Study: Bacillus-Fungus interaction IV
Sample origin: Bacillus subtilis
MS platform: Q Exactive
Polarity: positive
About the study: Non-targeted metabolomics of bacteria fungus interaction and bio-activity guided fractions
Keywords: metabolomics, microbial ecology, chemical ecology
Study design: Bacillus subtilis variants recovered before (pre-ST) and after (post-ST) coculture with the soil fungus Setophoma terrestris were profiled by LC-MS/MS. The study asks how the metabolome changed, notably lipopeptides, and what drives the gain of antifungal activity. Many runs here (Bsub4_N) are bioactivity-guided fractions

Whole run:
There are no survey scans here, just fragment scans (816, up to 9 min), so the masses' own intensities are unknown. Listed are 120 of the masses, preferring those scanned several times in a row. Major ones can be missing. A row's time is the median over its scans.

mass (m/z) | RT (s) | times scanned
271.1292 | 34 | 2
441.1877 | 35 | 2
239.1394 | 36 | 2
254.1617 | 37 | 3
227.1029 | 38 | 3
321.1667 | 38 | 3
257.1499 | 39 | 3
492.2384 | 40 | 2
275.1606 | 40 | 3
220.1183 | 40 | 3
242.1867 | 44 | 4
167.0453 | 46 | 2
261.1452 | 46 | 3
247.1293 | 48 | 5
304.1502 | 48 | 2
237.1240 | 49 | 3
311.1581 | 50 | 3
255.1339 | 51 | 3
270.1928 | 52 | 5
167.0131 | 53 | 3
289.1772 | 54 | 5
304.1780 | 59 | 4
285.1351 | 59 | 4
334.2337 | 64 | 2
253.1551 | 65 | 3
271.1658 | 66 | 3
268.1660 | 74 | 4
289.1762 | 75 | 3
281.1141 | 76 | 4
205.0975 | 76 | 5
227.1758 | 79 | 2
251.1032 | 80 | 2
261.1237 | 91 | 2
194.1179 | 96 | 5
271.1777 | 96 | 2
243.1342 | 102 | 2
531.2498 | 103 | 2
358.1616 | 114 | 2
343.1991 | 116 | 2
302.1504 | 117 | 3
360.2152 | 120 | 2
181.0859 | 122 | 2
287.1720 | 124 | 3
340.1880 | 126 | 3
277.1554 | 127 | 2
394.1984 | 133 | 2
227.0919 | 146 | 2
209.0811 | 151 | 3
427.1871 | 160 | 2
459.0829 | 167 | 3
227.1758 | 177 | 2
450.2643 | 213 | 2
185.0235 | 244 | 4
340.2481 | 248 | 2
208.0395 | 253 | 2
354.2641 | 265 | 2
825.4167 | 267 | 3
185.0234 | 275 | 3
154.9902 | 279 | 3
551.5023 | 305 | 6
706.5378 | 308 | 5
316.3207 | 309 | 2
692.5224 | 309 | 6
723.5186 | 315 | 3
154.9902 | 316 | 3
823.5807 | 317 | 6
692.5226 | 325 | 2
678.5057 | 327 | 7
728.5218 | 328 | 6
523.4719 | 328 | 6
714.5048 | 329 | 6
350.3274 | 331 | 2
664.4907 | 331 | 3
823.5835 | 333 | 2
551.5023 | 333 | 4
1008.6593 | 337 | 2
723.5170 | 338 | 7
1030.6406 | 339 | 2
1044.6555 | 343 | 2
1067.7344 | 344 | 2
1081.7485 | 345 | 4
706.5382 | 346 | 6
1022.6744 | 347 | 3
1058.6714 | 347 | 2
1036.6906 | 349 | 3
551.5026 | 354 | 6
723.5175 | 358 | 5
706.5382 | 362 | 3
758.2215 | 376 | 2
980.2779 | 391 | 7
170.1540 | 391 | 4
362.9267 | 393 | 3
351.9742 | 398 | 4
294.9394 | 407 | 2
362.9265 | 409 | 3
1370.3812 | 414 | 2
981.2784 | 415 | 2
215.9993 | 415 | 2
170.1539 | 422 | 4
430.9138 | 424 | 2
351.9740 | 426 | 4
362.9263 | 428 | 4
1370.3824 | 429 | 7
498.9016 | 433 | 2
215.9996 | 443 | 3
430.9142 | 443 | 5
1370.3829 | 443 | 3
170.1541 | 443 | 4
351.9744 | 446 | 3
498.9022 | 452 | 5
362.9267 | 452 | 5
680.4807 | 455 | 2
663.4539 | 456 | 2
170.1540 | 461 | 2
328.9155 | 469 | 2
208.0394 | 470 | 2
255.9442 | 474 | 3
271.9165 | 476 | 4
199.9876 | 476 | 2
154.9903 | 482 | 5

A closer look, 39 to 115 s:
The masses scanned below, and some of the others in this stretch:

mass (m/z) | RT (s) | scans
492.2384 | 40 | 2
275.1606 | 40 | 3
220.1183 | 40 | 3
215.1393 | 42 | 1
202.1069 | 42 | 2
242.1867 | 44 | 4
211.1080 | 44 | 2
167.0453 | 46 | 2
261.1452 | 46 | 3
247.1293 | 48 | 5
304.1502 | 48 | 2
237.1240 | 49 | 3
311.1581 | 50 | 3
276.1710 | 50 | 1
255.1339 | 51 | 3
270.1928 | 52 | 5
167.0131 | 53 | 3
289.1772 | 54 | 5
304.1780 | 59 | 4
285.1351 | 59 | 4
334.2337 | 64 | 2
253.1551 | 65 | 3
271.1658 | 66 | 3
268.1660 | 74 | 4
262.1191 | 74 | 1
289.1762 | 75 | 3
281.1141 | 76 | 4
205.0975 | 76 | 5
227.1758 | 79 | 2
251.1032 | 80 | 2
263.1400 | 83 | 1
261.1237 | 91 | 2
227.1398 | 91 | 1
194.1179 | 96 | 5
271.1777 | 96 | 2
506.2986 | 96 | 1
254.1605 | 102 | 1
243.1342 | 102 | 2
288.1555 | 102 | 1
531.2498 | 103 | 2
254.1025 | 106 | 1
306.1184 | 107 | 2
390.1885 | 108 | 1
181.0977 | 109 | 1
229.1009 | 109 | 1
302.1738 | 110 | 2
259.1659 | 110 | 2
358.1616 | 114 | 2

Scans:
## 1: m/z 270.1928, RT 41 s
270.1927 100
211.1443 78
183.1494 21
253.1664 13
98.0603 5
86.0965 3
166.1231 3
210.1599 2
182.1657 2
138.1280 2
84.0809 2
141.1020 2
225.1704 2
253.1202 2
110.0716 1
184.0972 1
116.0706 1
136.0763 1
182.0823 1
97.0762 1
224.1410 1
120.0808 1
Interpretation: Tentatively cyclo(L-Leu-Arg), CC(C)CC1NC(=O)C(CCCNC(=N)N)NC1=O or a related isomer (C12H23N5O2, [M+H]+).
Annotated peaks: 270.1927 precursor | 253.1664 C12H21N4O2+ | 211.1443 C11H19N2O2+ | 183.1494 C10H19N2O+ | 98.0603 C5H8NO+
Structure candidates for C12H23N5O2 [M+H]+, most likely first: cyclo(L-Leu-Arg), CC(C)CC1NC(=O)C(CCCNC(=N)N)NC1=O 0.36 | CCC(C)C1NC(=O)C(CCCNC(=N)N)NC1=O (in silico) 0.08 | other 0.56

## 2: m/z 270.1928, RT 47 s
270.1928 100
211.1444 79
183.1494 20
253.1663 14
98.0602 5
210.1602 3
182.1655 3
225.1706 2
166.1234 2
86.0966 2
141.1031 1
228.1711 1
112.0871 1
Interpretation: Tentatively cyclo(L-Leu-Arg), CC(C)CC1NC(=O)C(CCCNC(=N)N)NC1=O or a related isomer (C12H23N5O2, [M+H]+). Likely class: Carboxylic acids and derivatives.
Annotated peaks: 270.1928 precursor | 253.1663 C12H21N4O2+ | 211.1444 C11H19N2O2+ | 183.1494 C10H19N2O+ | 98.0602 C5H8NO+
Structure candidates for C12H23N5O2 [M+H]+, most likely first: cyclo(L-Leu-Arg), CC(C)CC1NC(=O)C(CCCNC(=N)N)NC1=O 0.36 | CCC(C)C1NC(=O)C(CCCNC(=N)N)NC1=O (in silico) 0.08 | other 0.56

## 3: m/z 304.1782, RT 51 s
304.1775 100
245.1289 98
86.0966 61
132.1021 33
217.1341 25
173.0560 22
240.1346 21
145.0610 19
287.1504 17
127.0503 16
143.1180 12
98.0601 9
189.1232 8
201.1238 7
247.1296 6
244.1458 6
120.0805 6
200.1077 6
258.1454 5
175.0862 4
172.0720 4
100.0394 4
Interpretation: Likely N=C(N)NCCCC1NC(=O)C(Cc2ccccc2)NC1=O or a close isomer (C15H21N5O2, [M+H]+).
Annotated peaks: 304.1775 precursor | 287.1504 C15H19N4O2+ | 245.1289 C14H17N2O2+ | 244.1458 C14H18N3O+ | 217.1341 C13H17N2O+ | 200.1077 C13H14NO+ | 175.0862 C10H11N2O+ | 143.1180 C7H15N2O+ | 132.1021 C6H14NO2+ | 127.0503 C5H7N2O2+ | 120.0805 C8H10N+ | 98.0601 C5H8NO+ | 86.0966 C5H12N+

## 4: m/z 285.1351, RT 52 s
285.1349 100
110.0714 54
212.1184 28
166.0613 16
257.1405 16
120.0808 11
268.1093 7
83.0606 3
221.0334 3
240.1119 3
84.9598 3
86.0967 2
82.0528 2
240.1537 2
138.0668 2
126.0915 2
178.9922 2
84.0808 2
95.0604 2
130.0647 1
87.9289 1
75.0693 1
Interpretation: Likely CYCLO(-HIS-PHE), O=C1NC(Cc2cnc[nH]2)C(=O)NC1Cc1ccccc1 or a close isomer (C15H16N4O2, [M+H]+).
Annotated peaks: 285.1349 precursor | 268.1093 C15H14N3O2+ | 257.1405 C14H17N4O+ | 240.1119 C14H14N3O+ | 212.1184 C13H14N3+ | 166.0613 C7H8N3O2+ | 138.0668 C6H8N3O+ | 126.0915 C7H12NO+ | 120.0808 C8H10N+ | 110.0714 C5H8N3+ | 86.0967 C5H12N+ | 83.0606 C4H7N2+

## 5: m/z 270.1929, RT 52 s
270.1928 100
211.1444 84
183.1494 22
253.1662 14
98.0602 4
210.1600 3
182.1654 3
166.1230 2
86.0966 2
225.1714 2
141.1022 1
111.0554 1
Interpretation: Tentatively cyclo(L-Leu-Arg), CC(C)CC1NC(=O)C(CCCNC(=N)N)NC1=O or a related isomer (C12H23N5O2, [M+H]+). Likely class: Carboxylic acids and derivatives.
Annotated peaks: 270.1928 precursor | 253.1662 C12H21N4O2+ | 211.1444 C11H19N2O2+ | 183.1494 C10H19N2O+ | 98.0602 C5H8NO+
Structure candidates for C12H23N5O2 [M+H]+, most likely first: cyclo(L-Leu-Arg), CC(C)CC1NC(=O)C(CCCNC(=N)N)NC1=O 0.36 | CCC(C)C1NC(=O)C(CCCNC(=N)N)NC1=O (in silico) 0.08 | other 0.56

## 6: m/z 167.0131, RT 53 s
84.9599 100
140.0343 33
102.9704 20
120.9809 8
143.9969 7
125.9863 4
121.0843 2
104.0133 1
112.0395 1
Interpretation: Probably not a sample metabolite as such: calcium adduct ion, CaC5H7N2O2+. This scan alone may not settle the call.

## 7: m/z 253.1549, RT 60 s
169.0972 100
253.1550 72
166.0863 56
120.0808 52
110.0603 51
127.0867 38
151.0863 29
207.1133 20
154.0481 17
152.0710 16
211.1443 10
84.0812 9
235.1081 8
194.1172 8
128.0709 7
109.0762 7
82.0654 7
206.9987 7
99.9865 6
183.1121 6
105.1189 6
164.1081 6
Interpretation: Composition C13H21N2O3+; not identified further.
Annotated peaks: 253.1550 precursor | 211.1443 C11H19N2O2+ | 207.1133 C11H15N2O2+ | 194.1172 C11H16NO2+ | 183.1121 C9H15N2O2+ | 169.0972 C8H13N2O2+ | 166.0863 C9H12NO2+ | 164.1081 C10H14NO+ | 152.0710 C8H10NO2+ | 151.0863 C8H11N2O+ | 128.0709 C6H10NO2+ | 127.0867 C6H11N2O+ | 120.0808 C8H10N+ | 110.0603 C6H8NO+ | 109.0762 C6H9N2+ | 84.0812 C5H10N+ | 82.0654 C5H8N+

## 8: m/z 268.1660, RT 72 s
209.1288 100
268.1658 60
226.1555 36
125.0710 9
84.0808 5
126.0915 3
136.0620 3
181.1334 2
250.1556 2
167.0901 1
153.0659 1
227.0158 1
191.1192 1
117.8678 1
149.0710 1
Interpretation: Likely formula C13H21N3O3 ([M+H]+, ion C13H22N3O3+).
Annotated peaks: 268.1658 precursor | 226.1555 C11H20N3O2+ | 209.1288 C11H17N2O2+ | 125.0710 C6H9N2O+ | 84.0808 C5H10N+
Structure candidates for C13H21N3O3 [M+H]+, most likely first: CC(=O)NCCCCC1NC(=O)C2CCCN2C1=O (in silico) 0.21 | other 0.79

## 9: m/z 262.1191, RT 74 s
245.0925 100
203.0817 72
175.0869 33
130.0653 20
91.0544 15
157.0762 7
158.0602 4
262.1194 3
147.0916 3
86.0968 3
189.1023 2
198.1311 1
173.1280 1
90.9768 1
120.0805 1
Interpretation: Composition C13H16N3O3+; not identified further.
Annotated peaks: 262.1194 precursor | 245.0925 C13H13N2O3+ | 203.0817 C11H11N2O2+ | 175.0869 C10H11N2O+ | 158.0602 C10H8NO+ | 157.0762 C10H9N2+ | 130.0653 C9H8N+ | 91.0544 C7H7+

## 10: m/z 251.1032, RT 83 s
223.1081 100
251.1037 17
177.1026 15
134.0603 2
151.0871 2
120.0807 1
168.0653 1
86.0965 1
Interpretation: Best ion formula, uncertain: C12H15N2O4+.
Annotated peaks: 251.1037 precursor | 223.1081 C11H15N2O3+ | 177.1026 C10H13N2O+

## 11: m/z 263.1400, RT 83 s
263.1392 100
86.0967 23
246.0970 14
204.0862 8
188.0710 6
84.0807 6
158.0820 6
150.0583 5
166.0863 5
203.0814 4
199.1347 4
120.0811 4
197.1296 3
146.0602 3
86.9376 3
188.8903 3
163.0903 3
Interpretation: Best ion formula, uncertain: C14H19N2O3+. May be an in-source fragment.
Annotated peaks: 263.1392 precursor | 203.0814 C11H11N2O2+ | 197.1296 C10H17N2O2+ | 188.0710 C11H10NO2+ | 166.0863 C9H12NO2+ | 158.0820 C7H12NO3+ | 146.0602 C9H8NO+ | 120.0811 C8H10N+ | 86.0967 C5H12N+ | 84.0807 C5H10N+

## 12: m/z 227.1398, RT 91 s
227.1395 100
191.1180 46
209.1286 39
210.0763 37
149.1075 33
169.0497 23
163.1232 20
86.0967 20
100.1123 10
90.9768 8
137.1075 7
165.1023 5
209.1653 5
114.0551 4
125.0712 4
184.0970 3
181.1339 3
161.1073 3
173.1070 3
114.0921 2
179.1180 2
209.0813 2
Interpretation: Likely formula C11H18N2O3 ([M+H]+, ion C11H19N2O3+). Likely class: Diazines.
Annotated peaks: 227.1395 precursor | 209.1286 C11H17N2O2+ | 191.1180 C11H15N2O+ | 184.0970 C9H14NO3+ | 181.1339 C10H17N2O+ | 179.1180 C10H15N2O+ | 173.1070 C11H13N2+ | 165.1023 C9H13N2O+ | 163.1232 C10H15N2+ | 161.1073 C10H13N2+ | 149.1075 C9H13N2+ | 137.1075 C8H13N2+ | 125.0712 C6H9N2O+ | 114.0921 C6H12NO+ | 114.0551 C5H8NO2+ | 100.1123 C6H14N+ | 86.0967 C5H12N+
Structure candidates for C11H18N2O3 [M+H]+, most likely first: Cc1nc(C)c(CC(O)C(O)CO)nc1C (in silico) 0.12 | other 0.88

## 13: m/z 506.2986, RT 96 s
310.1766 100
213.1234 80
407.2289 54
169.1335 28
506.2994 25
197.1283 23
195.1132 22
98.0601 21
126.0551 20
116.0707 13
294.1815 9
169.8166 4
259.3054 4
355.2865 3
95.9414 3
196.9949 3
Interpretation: Likely formula C25H39N5O6 ([M+H]+, ion C25H40N5O6+).
Annotated peaks: 506.2994 precursor | 407.2289 C20H31N4O5+ | 310.1766 C15H24N3O4+ | 294.1815 C15H24N3O3+ | 213.1234 C10H17N2O3+ | 197.1283 C10H17N2O2+ | 195.1132 C10H15N2O2+ | 169.1335 C9H17N2O+ | 126.0551 C6H8NO2+ | 116.0707 C5H10NO2+ | 98.0601 C5H8NO+
Structure candidates for C25H39N5O6 [M+H]+, most likely first: CC(C)C(N)C(=O)N1CCCC1C(=O)N1CCCC1C(=O)N1CCCC1C(=O)N1CCCC1C(=O)O (in silico) 0.20 | other 0.80

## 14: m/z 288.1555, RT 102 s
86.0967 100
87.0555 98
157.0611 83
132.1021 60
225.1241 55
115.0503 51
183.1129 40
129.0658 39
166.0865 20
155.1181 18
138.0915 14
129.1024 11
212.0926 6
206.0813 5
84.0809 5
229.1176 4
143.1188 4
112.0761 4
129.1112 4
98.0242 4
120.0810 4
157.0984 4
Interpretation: Likely formula C12H21N3O5 ([M+H]+, ion C12H22N3O5+).
Annotated peaks: 229.1176 C10H17N2O4+ | 225.1241 C11H17N2O3+ | 212.0926 C10H14NO4+ | 206.0813 C11H12NO3+ | 183.1129 C9H15N2O2+ | 166.0865 C9H12NO2+ | 157.0611 C6H9N2O3+ | 155.1181 C8H15N2O+ | 143.1188 C7H15N2O+ | 138.0915 C8H12NO+ | 132.1021 C6H14NO2+ | 129.1024 C6H13N2O+ | 129.0658 C5H9N2O2+ | 115.0503 C4H7N2O2+ | 87.0555 C3H7N2O+ | 86.0967 C5H12N+ | 84.0809 C5H10N+

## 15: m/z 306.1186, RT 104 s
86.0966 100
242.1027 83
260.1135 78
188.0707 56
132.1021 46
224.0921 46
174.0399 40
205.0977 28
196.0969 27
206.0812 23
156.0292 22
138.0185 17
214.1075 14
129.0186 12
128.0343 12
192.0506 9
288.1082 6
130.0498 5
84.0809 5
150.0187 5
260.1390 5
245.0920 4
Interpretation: Composition C12H20NO8+; not identified further.
Annotated peaks: 288.1082 C12H18NO7+ | 260.1135 C11H18NO6+ | 242.1027 C11H16NO5+ | 224.0921 C11H14NO4+ | 214.1075 C10H16NO4+ | 206.0812 C11H12NO3+ | 196.0969 C10H14NO3+ | 192.0506 C6H10NO6+ | 188.0707 C11H10NO2+ | 174.0399 C6H8NO5+ | 156.0292 C6H6NO4+ | 150.0187 C7H4NO3+ | 138.0185 C6H4NO3+ | 132.1021 C6H14NO2+ | 130.0498 C5H8NO3+ | 129.0186 C5H5O4+ | 128.0343 C5H6NO3+ | 86.0966 C5H12N+ | 84.0809 C5H10N+

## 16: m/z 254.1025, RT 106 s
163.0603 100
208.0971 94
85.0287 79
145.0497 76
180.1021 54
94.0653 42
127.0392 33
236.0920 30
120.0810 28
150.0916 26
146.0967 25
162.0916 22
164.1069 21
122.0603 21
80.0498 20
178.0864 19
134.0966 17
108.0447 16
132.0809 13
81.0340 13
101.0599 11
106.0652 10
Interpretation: Likely formula C12H15NO5 ([M+H]+, ion C12H16NO5+).
Annotated peaks: 236.0920 C12H14NO4+ | 208.0971 C11H14NO3+ | 180.1021 C10H14NO2+ | 178.0864 C10H12NO2+ | 164.1069 C10H14NO+ | 163.0603 C6H11O5+ | 162.0916 C10H12NO+ | 150.0916 C9H12NO+ | 146.0967 C10H12N+ | 145.0497 C6H9O4+ | 134.0966 C9H12N+ | 132.0809 C9H10N+ | 127.0392 C6H7O3+ | 122.0603 C7H8NO+ | 120.0810 C8H10N+ | 108.0447 C6H6NO+ | 106.0652 C7H8N+ | 101.0599 C5H9O2+ | 94.0653 C6H8N+ | 85.0287 C4H5O2+ | 81.0340 C5H5O+ | 80.0498 C5H6N+
Structure candidates for C12H15NO5 [M+H]+, most likely first: O=Cc1ccc(CO)n1CCCCC(=O)C(=O)O (in silico) 0.07 | 2-(2-formylpyrrol-1-yl)heptanedioic acid, O=Cc1cccn1C(CCCCC(=O)O)C(=O)O 0.04 | other 0.89

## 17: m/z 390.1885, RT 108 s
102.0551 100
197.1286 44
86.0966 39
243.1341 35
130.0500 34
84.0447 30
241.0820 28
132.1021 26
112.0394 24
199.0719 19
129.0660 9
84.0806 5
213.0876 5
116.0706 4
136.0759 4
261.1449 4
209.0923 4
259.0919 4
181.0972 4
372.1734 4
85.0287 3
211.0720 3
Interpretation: Likely formula C16H27N3O8 ([M+H]+, ion C16H28N3O8+).
Annotated peaks: 261.1449 C11H21N2O5+ | 243.1341 C11H19N2O4+ | 241.0820 C10H13N2O5+ | 213.0876 C9H13N2O4+ | 199.0719 C8H11N2O4+ | 197.1286 C10H17N2O2+ | 136.0759 C8H10NO+ | 132.1021 C6H14NO2+ | 130.0500 C5H8NO3+ | 129.0660 C5H9N2O2+ | 116.0706 C5H10NO2+ | 112.0394 C5H6NO2+ | 102.0551 C4H8NO2+ | 86.0966 C5H12N+ | 84.0806 C5H10N+ | 84.0447 C4H6NO+

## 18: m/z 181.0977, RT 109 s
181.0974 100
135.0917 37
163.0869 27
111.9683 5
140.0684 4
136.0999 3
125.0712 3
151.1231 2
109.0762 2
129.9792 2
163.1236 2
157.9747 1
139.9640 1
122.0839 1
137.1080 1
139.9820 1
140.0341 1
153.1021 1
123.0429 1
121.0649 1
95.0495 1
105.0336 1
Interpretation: Composition C9H13N2O2+; not identified further.
Annotated peaks: 181.0974 precursor | 163.0869 C9H11N2O+ | 135.0917 C8H11N2+ | 125.0712 C6H9N2O+ | 109.0762 C6H9N2+

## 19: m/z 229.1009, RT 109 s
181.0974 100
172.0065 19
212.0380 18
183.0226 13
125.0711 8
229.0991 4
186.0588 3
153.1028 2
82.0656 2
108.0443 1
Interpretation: Likely formula C10H16N2O2S ([M+H]+, ion C10H17N2O2S+).
Annotated peaks: 229.0991 precursor | 181.0974 C9H13N2O2+ | 125.0711 C6H9N2O+
Structure candidates for C10H16N2O2S [M+H]+, most likely first: cyclo(methionylpropyl), CSCCC1NC(=O)C2CCCN2C1=O 0.34 | other 0.66

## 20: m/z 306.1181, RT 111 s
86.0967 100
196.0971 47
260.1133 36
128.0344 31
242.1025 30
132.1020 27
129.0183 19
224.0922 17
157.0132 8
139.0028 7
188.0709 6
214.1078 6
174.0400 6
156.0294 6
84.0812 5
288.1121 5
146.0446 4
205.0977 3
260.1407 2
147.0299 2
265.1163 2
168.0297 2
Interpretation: Composition C12H20NO8+; not identified further. Likely class: Carboxylic acids and derivatives.
Annotated peaks: 260.1133 C11H18NO6+ | 242.1025 C11H16NO5+ | 224.0922 C11H14NO4+ | 214.1078 C10H16NO4+ | 196.0971 C10H14NO3+ | 188.0709 C11H10NO2+ | 174.0400 C6H8NO5+ | 157.0132 C6H5O5+ | 156.0294 C6H6NO4+ | 132.1020 C6H14NO2+ | 129.0183 C5H5O4+ | 128.0344 C5H6NO3+ | 86.0967 C5H12N+ | 84.0812 C5H10N+

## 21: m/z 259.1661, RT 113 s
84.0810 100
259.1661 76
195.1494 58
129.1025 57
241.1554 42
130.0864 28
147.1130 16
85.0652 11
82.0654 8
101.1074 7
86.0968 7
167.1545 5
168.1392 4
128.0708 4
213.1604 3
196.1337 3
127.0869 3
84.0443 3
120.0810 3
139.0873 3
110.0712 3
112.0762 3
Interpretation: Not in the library, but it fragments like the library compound (CCCC=CC(=O)NC(CCCCN)C(=O)O) offset by +15.9949 = +O. Likely C12H22N2O4, observed as [M+H]+. The link is tentative.
Annotated peaks: 259.1661 precursor | 241.1554 C12H21N2O3+ | 213.1604 C11H21N2O2+ | 196.1337 C11H18NO2+ | 147.1130 C6H15N2O2+ | 130.0864 C6H12NO2+ | 129.1025 C6H13N2O+ | 128.0708 C6H10NO2+ | 127.0869 C6H11N2O+ | 112.0762 C6H10NO+ | 101.1074 C5H13N2+ | 86.0968 C5H12N+ | 85.0652 C5H9O+ | 84.0810 C5H10N+ | 84.0443 C4H6NO+

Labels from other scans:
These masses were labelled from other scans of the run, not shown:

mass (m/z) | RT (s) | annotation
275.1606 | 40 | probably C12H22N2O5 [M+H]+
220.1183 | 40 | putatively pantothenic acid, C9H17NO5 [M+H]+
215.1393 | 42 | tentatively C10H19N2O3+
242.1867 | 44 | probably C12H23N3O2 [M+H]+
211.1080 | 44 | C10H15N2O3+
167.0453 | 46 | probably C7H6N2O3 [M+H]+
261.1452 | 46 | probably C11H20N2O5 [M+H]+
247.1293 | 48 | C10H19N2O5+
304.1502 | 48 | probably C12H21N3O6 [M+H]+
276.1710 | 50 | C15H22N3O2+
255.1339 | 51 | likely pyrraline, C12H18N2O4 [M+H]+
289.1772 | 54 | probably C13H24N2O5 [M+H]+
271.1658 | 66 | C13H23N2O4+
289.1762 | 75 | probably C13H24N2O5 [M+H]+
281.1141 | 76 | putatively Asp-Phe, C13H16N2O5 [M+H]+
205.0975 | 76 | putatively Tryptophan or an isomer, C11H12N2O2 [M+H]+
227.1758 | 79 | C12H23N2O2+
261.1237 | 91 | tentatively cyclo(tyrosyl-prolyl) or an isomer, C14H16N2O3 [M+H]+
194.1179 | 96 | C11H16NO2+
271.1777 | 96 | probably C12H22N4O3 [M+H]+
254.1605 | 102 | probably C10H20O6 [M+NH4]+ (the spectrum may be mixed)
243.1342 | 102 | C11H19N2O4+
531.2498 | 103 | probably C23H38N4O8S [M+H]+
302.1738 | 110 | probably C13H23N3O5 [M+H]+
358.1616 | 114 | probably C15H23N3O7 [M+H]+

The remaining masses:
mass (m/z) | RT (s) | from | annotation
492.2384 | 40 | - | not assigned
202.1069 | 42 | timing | probably [M+H-H2O]+ of the molecule that gives 220.1183 (putatively pantothenic acid)
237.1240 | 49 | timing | probably [M+H-H2O]+ of the molecule that gives 255.1339 (likely pyrraline)
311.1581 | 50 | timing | probably [M+Na]+ of the molecule that gives 289.1772 (C13H24N2O5)
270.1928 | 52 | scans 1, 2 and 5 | tentatively cyclo(L-Leu-Arg) or an isomer, C12H23N5O2 [M+H]+
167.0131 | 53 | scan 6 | probably a calcium adduct ion
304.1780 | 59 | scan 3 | likely N=C(N)NCCCC1NC(=O)C(Cc2ccccc2)NC1=O or an isomer, C15H21N5O2 [M+H]+
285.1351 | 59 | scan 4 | likely CYCLO(-HIS-PHE) or an isomer, C15H16N4O2 [M+H]+
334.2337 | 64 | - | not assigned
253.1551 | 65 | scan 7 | C13H21N2O3+
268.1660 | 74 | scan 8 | probably C13H21N3O3 [M+H]+
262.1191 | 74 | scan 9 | C13H16N3O3+
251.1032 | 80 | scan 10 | tentatively C12H15N2O4+
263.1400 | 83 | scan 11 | tentatively C14H19N2O3+
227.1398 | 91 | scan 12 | probably C11H18N2O3 [M+H]+
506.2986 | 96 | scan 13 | probably C25H39N5O6 [M+H]+
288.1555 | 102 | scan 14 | probably C12H21N3O5 [M+H]+
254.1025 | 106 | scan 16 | probably C12H15NO5 [M+H]+
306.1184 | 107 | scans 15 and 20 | C12H20NO8+
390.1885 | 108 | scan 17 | probably C16H27N3O8 [M+H]+
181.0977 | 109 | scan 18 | C9H13N2O2+
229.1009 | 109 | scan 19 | probably C10H16N2O2S [M+H]+
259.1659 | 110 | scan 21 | probably C12H22N2O4 [M+H]+

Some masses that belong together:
- At 40 s, 2 masses probably come from one molecule, putatively pantothenic acid (C9H17NO5): 220.1183 [M+H]+ and 202.1069 [M+H-H2O]+.
- At 51 s, 2 masses probably come from one molecule, likely pyrraline (C12H18N2O4): 255.1339 [M+H]+ and 237.1240 [M+H-H2O]+.
- At 54 s, 2 masses probably come from one molecule, C13H24N2O5: 289.1772 [M+H]+ and 311.1581 [M+Na]+.